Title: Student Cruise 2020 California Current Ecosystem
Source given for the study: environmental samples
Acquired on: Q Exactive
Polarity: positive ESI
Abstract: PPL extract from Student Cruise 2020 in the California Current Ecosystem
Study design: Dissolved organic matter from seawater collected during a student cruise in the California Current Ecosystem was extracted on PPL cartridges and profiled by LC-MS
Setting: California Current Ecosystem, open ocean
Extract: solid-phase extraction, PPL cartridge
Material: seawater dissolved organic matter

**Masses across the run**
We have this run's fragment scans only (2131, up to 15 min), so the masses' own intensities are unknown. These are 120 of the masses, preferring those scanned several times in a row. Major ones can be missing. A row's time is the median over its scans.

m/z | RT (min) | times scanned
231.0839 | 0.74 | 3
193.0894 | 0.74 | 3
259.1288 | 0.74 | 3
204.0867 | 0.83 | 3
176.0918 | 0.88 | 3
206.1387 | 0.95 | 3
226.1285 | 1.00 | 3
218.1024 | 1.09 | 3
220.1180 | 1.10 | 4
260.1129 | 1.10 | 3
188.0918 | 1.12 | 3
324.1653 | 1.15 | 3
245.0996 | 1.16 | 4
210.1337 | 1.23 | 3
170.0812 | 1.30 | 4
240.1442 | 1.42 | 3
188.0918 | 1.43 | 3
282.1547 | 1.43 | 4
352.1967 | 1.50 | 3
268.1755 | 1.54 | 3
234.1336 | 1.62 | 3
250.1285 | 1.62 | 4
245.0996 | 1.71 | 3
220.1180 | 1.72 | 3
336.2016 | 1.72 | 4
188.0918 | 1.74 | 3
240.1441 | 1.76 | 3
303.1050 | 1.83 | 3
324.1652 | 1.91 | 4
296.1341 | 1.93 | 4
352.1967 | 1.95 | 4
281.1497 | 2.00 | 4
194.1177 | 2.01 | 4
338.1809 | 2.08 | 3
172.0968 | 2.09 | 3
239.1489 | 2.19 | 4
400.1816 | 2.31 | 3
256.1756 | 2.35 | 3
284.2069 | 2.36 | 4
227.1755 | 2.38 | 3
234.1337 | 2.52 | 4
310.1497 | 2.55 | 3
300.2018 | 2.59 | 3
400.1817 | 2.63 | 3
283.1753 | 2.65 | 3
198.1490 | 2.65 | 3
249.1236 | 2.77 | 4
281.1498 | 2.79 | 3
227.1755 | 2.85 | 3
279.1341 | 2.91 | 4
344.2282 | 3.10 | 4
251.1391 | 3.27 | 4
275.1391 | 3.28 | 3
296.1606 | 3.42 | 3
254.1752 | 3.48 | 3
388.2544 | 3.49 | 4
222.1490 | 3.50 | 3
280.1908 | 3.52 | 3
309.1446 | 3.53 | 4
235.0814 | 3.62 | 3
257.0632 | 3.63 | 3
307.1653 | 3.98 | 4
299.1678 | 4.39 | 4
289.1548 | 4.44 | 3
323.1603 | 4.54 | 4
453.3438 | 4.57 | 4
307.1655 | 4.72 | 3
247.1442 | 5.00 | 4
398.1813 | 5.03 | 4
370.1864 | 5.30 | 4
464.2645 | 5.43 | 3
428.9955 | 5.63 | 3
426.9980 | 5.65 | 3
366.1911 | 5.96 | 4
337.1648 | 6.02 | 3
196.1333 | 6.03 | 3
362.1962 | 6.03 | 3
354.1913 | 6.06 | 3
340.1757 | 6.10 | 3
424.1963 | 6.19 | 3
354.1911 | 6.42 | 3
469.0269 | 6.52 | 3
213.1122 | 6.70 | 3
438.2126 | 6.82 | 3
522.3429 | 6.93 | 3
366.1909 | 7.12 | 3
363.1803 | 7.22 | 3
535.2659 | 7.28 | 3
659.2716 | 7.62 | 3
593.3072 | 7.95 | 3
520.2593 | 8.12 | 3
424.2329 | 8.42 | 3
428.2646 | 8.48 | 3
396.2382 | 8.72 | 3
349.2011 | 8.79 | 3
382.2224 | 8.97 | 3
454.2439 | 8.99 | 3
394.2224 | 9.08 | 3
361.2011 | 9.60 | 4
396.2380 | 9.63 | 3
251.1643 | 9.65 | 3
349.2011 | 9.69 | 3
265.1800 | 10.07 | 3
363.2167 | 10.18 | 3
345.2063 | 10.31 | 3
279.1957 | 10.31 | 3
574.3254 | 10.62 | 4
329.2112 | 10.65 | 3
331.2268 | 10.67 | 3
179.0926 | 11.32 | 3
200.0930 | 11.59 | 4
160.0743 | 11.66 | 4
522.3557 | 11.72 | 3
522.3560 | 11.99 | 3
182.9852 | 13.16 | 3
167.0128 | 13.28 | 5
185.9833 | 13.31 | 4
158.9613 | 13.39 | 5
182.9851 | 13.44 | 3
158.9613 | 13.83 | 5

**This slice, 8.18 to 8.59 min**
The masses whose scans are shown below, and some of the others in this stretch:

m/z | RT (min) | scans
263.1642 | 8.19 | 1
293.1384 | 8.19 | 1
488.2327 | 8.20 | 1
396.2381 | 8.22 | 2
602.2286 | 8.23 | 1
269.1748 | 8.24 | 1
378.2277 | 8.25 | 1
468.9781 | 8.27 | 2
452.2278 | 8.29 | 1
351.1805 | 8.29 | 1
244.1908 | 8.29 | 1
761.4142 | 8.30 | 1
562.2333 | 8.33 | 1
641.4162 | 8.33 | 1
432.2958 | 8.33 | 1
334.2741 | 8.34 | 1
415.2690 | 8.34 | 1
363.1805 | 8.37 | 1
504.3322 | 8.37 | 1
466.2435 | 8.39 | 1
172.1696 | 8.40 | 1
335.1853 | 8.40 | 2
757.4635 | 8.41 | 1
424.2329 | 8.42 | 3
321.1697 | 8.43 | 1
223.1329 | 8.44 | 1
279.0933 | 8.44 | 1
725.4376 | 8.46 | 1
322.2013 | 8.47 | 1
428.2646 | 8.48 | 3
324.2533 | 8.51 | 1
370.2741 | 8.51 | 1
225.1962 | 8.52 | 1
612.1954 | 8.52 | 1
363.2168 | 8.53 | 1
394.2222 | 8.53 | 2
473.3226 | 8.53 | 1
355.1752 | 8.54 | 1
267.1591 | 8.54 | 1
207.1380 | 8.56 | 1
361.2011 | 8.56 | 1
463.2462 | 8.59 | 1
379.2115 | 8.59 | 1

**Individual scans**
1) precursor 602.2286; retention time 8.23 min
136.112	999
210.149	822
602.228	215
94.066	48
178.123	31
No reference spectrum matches. Formula candidates: C23H40NO17+, score 0.89. Assuming C23H40NO17+: assigned ions: 210.149 C12H20NO2+, 136.112 C9H14N+, 94.066 C6H8N+.

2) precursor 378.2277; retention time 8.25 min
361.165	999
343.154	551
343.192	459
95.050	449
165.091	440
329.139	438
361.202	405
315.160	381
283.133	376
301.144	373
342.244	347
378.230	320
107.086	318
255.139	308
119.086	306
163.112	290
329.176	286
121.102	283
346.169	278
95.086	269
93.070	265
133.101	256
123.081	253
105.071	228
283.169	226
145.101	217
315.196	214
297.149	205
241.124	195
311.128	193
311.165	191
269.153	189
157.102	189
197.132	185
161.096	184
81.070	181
Ion C21H32NO5+, likely [M+NH4]+ of C21H28O5; structure open. Estimated probability 0.92.
Fragment ions:
81.070 C6H9+
93.070 C7H9+
95.050 C6H7O+
95.086 C7H11+
105.071 C8H9+
107.086 C8H11+
119.086 C9H11+
121.102 C9H13+
123.081 C8H11O+
157.102 C12H13+
161.096 C11H13O+
163.112 C11H15O+
165.091 C10H13O2+
283.133 C18H19O3+
297.149 C19H21O3+
301.144 C18H21O4+
311.165 C20H23O3+
315.160 C19H23O4+
315.196 C20H27O3+ (loss of CH5NO2)
329.176 C20H25O4+
343.192 C21H27O4+ (loss of H2O + NH3)
361.202 C21H29O5+ (loss of NH3)
378.230 C21H32NO5+ precursor

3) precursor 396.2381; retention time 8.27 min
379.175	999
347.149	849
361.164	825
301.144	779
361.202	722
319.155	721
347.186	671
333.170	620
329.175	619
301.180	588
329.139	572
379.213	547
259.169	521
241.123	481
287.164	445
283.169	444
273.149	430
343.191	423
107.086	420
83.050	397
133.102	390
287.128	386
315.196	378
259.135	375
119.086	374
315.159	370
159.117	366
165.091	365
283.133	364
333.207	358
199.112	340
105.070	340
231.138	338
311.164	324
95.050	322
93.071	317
Ion C21H34NO6+, likely [M+NH4]+ of C21H30O6; structure open. Estimated probability 0.95.
Fragment ions:
83.050 C5H7O+
93.071 C7H9+
95.050 C6H7O+
105.070 C8H9+
107.086 C8H11+
119.086 C9H11+
159.117 C12H15+
165.091 C10H13O2+
199.112 C14H15O+
283.133 C18H19O3+
283.169 C19H23O2+
287.164 C18H23O3+
301.144 C18H21O4+
301.180 C19H25O3+
311.164 C20H23O3+
315.159 C19H23O4+
315.196 C20H27O3+
319.155 C18H23O5+
329.175 C20H25O4+
333.170 C19H25O5+
333.207 C20H29O4+ (loss of CH5NO2)
343.191 C21H27O4+ (loss of 2 H2O + NH3)
347.186 C20H27O5+
361.202 C21H29O5+ (loss of H2O + NH3)
379.213 C21H31O6+ (loss of NH3)

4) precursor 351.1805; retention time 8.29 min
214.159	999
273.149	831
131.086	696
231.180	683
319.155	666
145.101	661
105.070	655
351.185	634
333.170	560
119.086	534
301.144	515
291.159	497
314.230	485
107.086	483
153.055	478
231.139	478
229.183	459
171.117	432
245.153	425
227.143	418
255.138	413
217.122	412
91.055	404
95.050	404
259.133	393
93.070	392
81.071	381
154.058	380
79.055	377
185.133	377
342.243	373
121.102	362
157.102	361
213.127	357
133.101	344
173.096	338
Ion C19H27O6+, likely [M+H]+ of C19H26O6; structure open. Estimated probability 0.79.
Fragment ions:
79.055 C6H7+
81.071 C6H9+
91.055 C7H7+
93.070 C7H9+
95.050 C6H7O+
105.070 C8H9+
107.086 C8H11+
119.086 C9H11+
121.102 C9H13+
131.086 C10H11+
153.055 C8H9O3+
157.102 C12H13+
171.117 C13H15+
173.096 C12H13O+
185.133 C14H17+
213.127 C15H17O+
217.122 C14H17O2+
231.139 C15H19O2+
255.138 C17H19O2+
259.133 C16H19O3+ (loss of C3H8O3)
273.149 C17H21O3+ (loss of C2H6O3)
301.144 C18H21O4+
319.155 C18H23O5+ (loss of CH4O)
351.185 C19H27O6+ precursor

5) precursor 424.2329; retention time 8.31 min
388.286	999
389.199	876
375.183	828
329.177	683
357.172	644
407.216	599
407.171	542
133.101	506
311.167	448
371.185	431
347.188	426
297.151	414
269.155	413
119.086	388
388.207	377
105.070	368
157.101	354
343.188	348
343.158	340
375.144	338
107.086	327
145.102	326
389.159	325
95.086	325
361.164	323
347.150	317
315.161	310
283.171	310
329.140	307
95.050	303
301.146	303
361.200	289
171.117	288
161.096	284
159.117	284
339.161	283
Ion C22H34NO7+, likely [M+NH4]+ of C22H30O7; structure open.

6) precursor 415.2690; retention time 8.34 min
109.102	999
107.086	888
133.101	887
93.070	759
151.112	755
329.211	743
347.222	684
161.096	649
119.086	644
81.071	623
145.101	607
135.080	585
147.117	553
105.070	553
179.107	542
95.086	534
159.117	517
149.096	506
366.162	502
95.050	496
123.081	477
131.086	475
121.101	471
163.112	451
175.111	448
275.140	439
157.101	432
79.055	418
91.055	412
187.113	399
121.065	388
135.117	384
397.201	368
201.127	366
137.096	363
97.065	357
Tentative composition C22H39O7+. Estimated probability 0.79.
Fragment ions:
79.055 C6H7+
81.071 C6H9+
91.055 C7H7+
93.070 C7H9+
95.050 C6H7O+
95.086 C7H11+
97.065 C6H9O+
105.070 C8H9+
107.086 C8H11+
109.102 C8H13+
119.086 C9H11+
121.065 C8H9O+
121.101 C9H13+
123.081 C8H11O+
131.086 C10H11+
135.080 C9H11O+
135.117 C10H15+
137.096 C9H13O+
147.117 C11H15+
149.096 C10H13O+
151.112 C10H15O+
157.101 C12H13+
159.117 C12H15+
161.096 C11H13O+
163.112 C11H15O+
179.107 C11H15O2+
187.113 C13H15O+
201.127 C14H17O+
329.211 C21H29O3+
347.222 C21H31O4+

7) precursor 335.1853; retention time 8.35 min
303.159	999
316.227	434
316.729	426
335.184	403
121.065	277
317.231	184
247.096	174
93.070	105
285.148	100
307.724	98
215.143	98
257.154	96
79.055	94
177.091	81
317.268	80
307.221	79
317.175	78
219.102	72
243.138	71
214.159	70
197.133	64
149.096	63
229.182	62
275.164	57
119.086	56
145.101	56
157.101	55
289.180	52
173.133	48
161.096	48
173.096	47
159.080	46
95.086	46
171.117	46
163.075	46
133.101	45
Tentative composition C19H27O5+.

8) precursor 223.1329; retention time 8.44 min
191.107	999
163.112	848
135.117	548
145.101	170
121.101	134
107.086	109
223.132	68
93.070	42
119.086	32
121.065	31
Ion formula C13H19O3+; adduct and structure open. Estimated probability 1.00.
Fragment ions:
93.070 C7H9+
107.086 C8H11+
121.101 C9H13+
135.117 C10H15+ (loss of C3H4O3)
163.112 C11H15O+ (loss of C2H4O2)
191.107 C12H15O2+ (loss of CH4O)
223.132 C13H19O3+ precursor

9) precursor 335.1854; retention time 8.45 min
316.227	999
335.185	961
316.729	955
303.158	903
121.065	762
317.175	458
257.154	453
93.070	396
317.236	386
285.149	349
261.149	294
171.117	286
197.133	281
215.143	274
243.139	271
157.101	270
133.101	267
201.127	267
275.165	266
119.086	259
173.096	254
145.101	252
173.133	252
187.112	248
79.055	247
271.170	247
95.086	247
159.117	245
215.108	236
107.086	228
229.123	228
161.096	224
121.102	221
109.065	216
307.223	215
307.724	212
Ion formula C19H27O5+; adduct and structure open. Estimated probability 0.99.
Fragment ions:
79.055 C6H7+
93.070 C7H9+
95.086 C7H11+
107.086 C8H11+
109.065 C7H9O+
119.086 C9H11+
121.065 C8H9O+
121.102 C9H13+
157.101 C12H13+
159.117 C12H15+
161.096 C11H13O+
171.117 C13H15+
173.096 C12H13O+
173.133 C13H17+
187.112 C13H15O+
197.133 C15H17+
201.127 C14H17O+
215.108 C14H15O2+
215.143 C15H19O+
229.123 C15H17O2+
243.139 C16H19O2+ (loss of C3H8O3)
257.154 C17H21O2+ (loss of C2H6O3)
261.149 C16H21O3+ (loss of C3H6O2)
271.170 C18H23O2+ (loss of CH2O2 + H2O)
275.165 C17H23O3+ (loss of C2H4O2)
285.149 C18H21O3+
317.175 C19H25O4+ (loss of H2O)
335.185 C19H27O5+ precursor

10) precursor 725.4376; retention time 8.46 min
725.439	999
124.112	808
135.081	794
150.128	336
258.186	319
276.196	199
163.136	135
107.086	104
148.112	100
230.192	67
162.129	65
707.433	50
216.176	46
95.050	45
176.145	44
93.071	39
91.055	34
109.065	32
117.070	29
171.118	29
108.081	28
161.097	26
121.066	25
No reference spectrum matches. Formula candidates: C41H61N2O9+, score 0.16. Low-mass fragments fit 162.129 C11H16N+, 150.128 C10H16N+, 135.081 C9H11O+, 124.112 C8H14N+, 107.086 C8H11+.

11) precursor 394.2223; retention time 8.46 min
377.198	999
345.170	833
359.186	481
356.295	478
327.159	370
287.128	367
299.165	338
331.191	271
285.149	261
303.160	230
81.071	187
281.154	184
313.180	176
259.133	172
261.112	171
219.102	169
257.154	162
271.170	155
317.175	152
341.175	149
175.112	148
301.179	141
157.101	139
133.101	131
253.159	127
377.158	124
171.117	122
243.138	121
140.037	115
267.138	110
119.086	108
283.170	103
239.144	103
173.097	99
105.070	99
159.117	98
Ion C21H32NO6+, likely [M+NH4]+ of C21H28O6; structure open. Estimated probability 0.96.
Fragment ions:
81.071 C6H9+
105.070 C8H9+
119.086 C9H11+
157.101 C12H13+
159.117 C12H15+
171.117 C13H15+
173.097 C12H13O+
175.112 C12H15O+
219.102 C13H15O3+
243.138 C16H19O2+
253.159 C18H21O+
259.133 C16H19O3+
267.138 C18H19O2+
271.170 C18H23O2+
281.154 C19H21O2+
283.170 C19H23O2+
285.149 C18H21O3+
299.165 C19H23O3+
303.160 C18H23O4+ (loss of C3H9NO2)
313.180 C20H25O3+
317.175 C19H25O4+ (loss of C2H7NO2)
331.191 C20H27O4+ (loss of CH5NO2)
341.175 C21H25O4+ (loss of 2 H2O + NH3)
345.170 C20H25O5+
359.186 C21H27O5+ (loss of H2O + NH3)
377.198 C21H29O6+ (loss of NH3)

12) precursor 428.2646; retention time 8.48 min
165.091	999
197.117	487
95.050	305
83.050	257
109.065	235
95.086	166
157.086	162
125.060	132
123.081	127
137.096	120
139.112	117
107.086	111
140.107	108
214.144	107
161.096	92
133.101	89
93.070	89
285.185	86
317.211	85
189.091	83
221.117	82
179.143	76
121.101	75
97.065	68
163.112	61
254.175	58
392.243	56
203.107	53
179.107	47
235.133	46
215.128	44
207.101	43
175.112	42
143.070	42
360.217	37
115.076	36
Ion C22H38NO7+, likely [M+H]+ of C22H37NO7; structure open. Estimated probability 0.89.
Fragment ions:
83.050 C5H7O+
93.070 C7H9+
95.050 C6H7O+
95.086 C7H11+
97.065 C6H9O+
107.086 C8H11+
109.065 C7H9O+
121.101 C9H13+
123.081 C8H11O+
125.060 C7H9O2+
137.096 C9H13O+
139.112 C9H15O+
140.107 C8H14NO+
143.070 C7H11O3+
157.086 C8H13O3+
161.096 C11H13O+
163.112 C11H15O+
165.091 C10H13O2+
175.112 C12H15O+
179.107 C11H15O2+
179.143 C12H19O+
189.091 C12H13O2+
197.117 C11H17O3+
203.107 C13H15O2+
207.101 C12H15O3+
214.144 C11H20NO3+
221.117 C13H17O3+
235.133 C14H19O3+

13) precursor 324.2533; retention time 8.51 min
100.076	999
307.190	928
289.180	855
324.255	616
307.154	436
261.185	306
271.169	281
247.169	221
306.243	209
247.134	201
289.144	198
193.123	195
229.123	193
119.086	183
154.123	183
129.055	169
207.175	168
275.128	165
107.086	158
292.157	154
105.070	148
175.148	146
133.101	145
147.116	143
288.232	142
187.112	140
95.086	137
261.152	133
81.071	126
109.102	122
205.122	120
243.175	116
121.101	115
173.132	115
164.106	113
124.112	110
Ion formula C19H34NO3+; adduct and structure open. Estimated probability 1.00.
Fragment ions:
81.071 C6H9+
95.086 C7H11+
100.076 C5H10NO+
105.070 C8H9+
107.086 C8H11+
109.102 C8H13+
119.086 C9H11+
121.101 C9H13+
124.112 C8H14N+
129.055 C6H9O3+
147.116 C11H15+
154.123 C9H16NO+
173.132 C13H17+
175.148 C13H19+
193.123 C12H17O2+
207.175 C14H23O+
243.175 C17H23O+
247.169 C16H23O2+
261.185 C17H25O2+
288.232 C19H30NO+ (loss of 2 H2O)
324.255 C19H34NO3+ precursor

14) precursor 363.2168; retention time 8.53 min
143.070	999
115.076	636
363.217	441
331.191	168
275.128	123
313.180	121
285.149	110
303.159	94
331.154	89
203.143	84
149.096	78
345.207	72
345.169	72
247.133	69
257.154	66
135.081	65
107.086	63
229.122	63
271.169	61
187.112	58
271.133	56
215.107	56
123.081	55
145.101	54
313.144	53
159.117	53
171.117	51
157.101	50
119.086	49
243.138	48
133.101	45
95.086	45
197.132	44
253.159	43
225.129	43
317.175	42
Ion formula C21H31O5+; adduct and structure open. Estimated probability 1.00.
Fragment ions:
95.086 C7H11+
107.086 C8H11+
115.076 C6H11O2+
119.086 C9H11+
123.081 C8H11O+
135.081 C9H11O+
143.070 C7H11O3+
149.096 C10H13O+
157.101 C12H13+
159.117 C12H15+
171.117 C13H15+
187.112 C13H15O+
197.132 C15H17+
203.143 C14H19O+
215.107 C14H15O2+
243.138 C16H19O2+
253.159 C18H21O+
257.154 C17H21O2+
275.128 C16H19O4+ (loss of C5H12O)
285.149 C18H21O3+
303.159 C18H23O4+ (loss of C3H8O)
331.191 C20H27O4+ (loss of CH4O)
345.207 C21H29O4+ (loss of H2O)
363.217 C21H31O5+ precursor

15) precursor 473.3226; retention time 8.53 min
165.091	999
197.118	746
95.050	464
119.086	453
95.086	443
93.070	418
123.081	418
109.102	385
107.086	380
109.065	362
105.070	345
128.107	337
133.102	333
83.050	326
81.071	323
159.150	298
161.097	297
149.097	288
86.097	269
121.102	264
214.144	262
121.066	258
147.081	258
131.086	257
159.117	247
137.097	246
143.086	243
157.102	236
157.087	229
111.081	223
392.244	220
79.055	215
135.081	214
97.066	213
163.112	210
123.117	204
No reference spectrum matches. No confident formula. Low-mass fragments fit 163.112 C11H15O+, 159.150 C8H19N2O+, 159.117 C12H15+, 157.102 C12H13+, 157.087 C8H13O3+, 149.097 C10H13O+, 147.081 C10H11O+, 143.086 C11H11+, 137.097 C9H13O+, 135.081 C9H11O+, 131.086 C10H11+, 128.107 C7H14NO+, 123.117 C9H15+, 123.081 C8H11O+, 121.102 C9H13+, 121.066 C8H9O+, 119.086 C9H11+, 111.081 C7H11O+, 109.102 C8H13+, 109.065 C7H9O+, 107.086 C8H11+, 105.070 C8H9+, 97.066 C6H9O+, 95.086 C7H11+, 95.050 C6H7O+, 93.070 C7H9+, 86.097 C5H12N+, 83.050 C5H7O+, 81.071 C6H9+, 79.055 C6H7+.

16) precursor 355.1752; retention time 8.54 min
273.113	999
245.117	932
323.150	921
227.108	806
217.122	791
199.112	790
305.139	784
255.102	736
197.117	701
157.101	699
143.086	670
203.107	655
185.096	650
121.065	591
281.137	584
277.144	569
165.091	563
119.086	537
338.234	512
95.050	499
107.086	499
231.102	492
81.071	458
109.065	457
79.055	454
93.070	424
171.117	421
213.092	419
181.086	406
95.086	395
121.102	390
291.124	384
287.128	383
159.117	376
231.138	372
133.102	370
Ion C18H27O7+, likely [M+H]+ of C18H26O7; structure open. Estimated probability 0.94.
Fragment ions:
79.055 C6H7+
81.071 C6H9+
93.070 C7H9+
95.050 C6H7O+
95.086 C7H11+
107.086 C8H11+
109.065 C7H9O+
119.086 C9H11+
121.065 C8H9O+
121.102 C9H13+
143.086 C11H11+
157.101 C12H13+
159.117 C12H15+
165.091 C10H13O2+
171.117 C13H15+
181.086 C10H13O3+
185.096 C13H13O+
197.117 C11H17O3+
203.107 C13H15O2+
217.122 C14H17O2+
227.108 C15H15O2+
245.117 C15H17O3+
255.102 C16H15O3+
273.113 C16H17O4+
277.144 C16H21O4+ (loss of C2H6O3)
287.128 C17H19O4+
291.124 C16H19O5+
305.139 C17H21O5+
323.150 C17H23O6+ (loss of CH4O)

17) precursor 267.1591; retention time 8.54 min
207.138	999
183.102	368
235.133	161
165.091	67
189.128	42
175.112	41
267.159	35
Ion formula C15H23O4+; adduct and structure open. Estimated probability 1.00.
Fragment ions:
165.091 C10H13O2+
175.112 C12H15O+ (loss of C3H8O3)
183.102 C10H15O3+ (loss of C5H8O)
189.128 C13H17O+ (loss of C2H6O3)
207.138 C13H19O2+ (loss of C2H4O2)
235.133 C14H19O3+ (loss of CH4O)
267.159 C15H23O4+ precursor

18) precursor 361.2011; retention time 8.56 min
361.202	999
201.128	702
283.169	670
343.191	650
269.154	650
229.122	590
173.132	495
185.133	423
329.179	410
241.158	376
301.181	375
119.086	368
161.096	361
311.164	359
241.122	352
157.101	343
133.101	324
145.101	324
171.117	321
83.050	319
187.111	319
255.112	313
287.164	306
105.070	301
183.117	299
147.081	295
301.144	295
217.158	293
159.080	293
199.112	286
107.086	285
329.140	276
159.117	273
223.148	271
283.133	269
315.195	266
Ion formula C21H29O5+; adduct and structure open. Estimated probability 1.00.
Fragment ions:
83.050 C5H7O+
105.070 C8H9+
107.086 C8H11+
119.086 C9H11+
147.081 C10H11O+
157.101 C12H13+
159.080 C11H11O+
159.117 C12H15+
161.096 C11H13O+
171.117 C13H15+
173.132 C13H17+
183.117 C14H15+
185.133 C14H17+
199.112 C14H15O+
201.128 C14H17O+
229.122 C15H17O2+
241.122 C16H17O2+
269.154 C18H21O2+ (loss of C3H8O3)
283.133 C18H19O3+
301.144 C18H21O4+ (loss of C3H8O)
301.181 C19H25O3+ (loss of C2H4O2)
311.164 C20H23O3+
343.191 C21H27O4+ (loss of H2O)
361.202 C21H29O5+ precursor

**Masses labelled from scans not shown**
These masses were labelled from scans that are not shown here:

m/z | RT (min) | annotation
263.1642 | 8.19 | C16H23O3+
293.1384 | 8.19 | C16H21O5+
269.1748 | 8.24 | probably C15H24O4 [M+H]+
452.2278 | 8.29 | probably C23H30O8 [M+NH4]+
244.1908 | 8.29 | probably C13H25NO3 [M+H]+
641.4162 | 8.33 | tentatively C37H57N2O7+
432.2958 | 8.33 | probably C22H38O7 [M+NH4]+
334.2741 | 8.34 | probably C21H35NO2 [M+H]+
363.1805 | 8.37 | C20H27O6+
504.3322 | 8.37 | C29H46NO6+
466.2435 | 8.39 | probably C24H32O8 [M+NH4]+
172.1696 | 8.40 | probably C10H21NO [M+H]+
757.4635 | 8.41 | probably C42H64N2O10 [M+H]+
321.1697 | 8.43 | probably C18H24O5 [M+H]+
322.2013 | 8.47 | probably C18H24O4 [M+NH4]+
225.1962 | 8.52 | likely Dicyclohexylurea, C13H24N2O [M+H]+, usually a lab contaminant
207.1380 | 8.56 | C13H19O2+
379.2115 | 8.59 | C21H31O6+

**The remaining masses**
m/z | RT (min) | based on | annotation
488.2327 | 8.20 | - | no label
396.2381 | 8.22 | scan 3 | probably C21H30O6 [M+NH4]+
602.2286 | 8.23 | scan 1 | no label
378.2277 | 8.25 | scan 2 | probably C21H28O5 [M+NH4]+
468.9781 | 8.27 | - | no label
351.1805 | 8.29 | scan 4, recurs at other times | probably C19H26O6 [M+H]+ (perhaps background, or a peak's tail)
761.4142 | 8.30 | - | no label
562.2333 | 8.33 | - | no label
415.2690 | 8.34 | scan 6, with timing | probably [M+H]+ of the molecule that gives 432.2958 (C22H38O7)
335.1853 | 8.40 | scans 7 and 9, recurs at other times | tentatively C19H27O5+ (perhaps background, or a peak's tail)
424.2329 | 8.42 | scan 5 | probably C22H30O7 [M+NH4]+
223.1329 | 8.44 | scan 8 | C13H19O3+
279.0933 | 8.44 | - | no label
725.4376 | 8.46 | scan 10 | no label
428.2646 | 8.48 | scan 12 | probably C22H37NO7 [M+H]+
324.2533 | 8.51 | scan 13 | C19H34NO3+
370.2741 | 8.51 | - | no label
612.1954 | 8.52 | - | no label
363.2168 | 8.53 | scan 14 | C21H31O5+
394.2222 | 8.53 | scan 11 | probably C21H28O6 [M+NH4]+
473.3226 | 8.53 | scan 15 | no label
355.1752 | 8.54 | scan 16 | probably C18H26O7 [M+H]+
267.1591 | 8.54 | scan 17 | C15H23O4+
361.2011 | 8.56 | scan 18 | C21H29O5+
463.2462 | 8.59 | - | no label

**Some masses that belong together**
- At 8.33 min, 2 masses probably come from one molecule, C22H38O7: 432.2958 [M+NH4]+ and 415.2690 [M+H]+.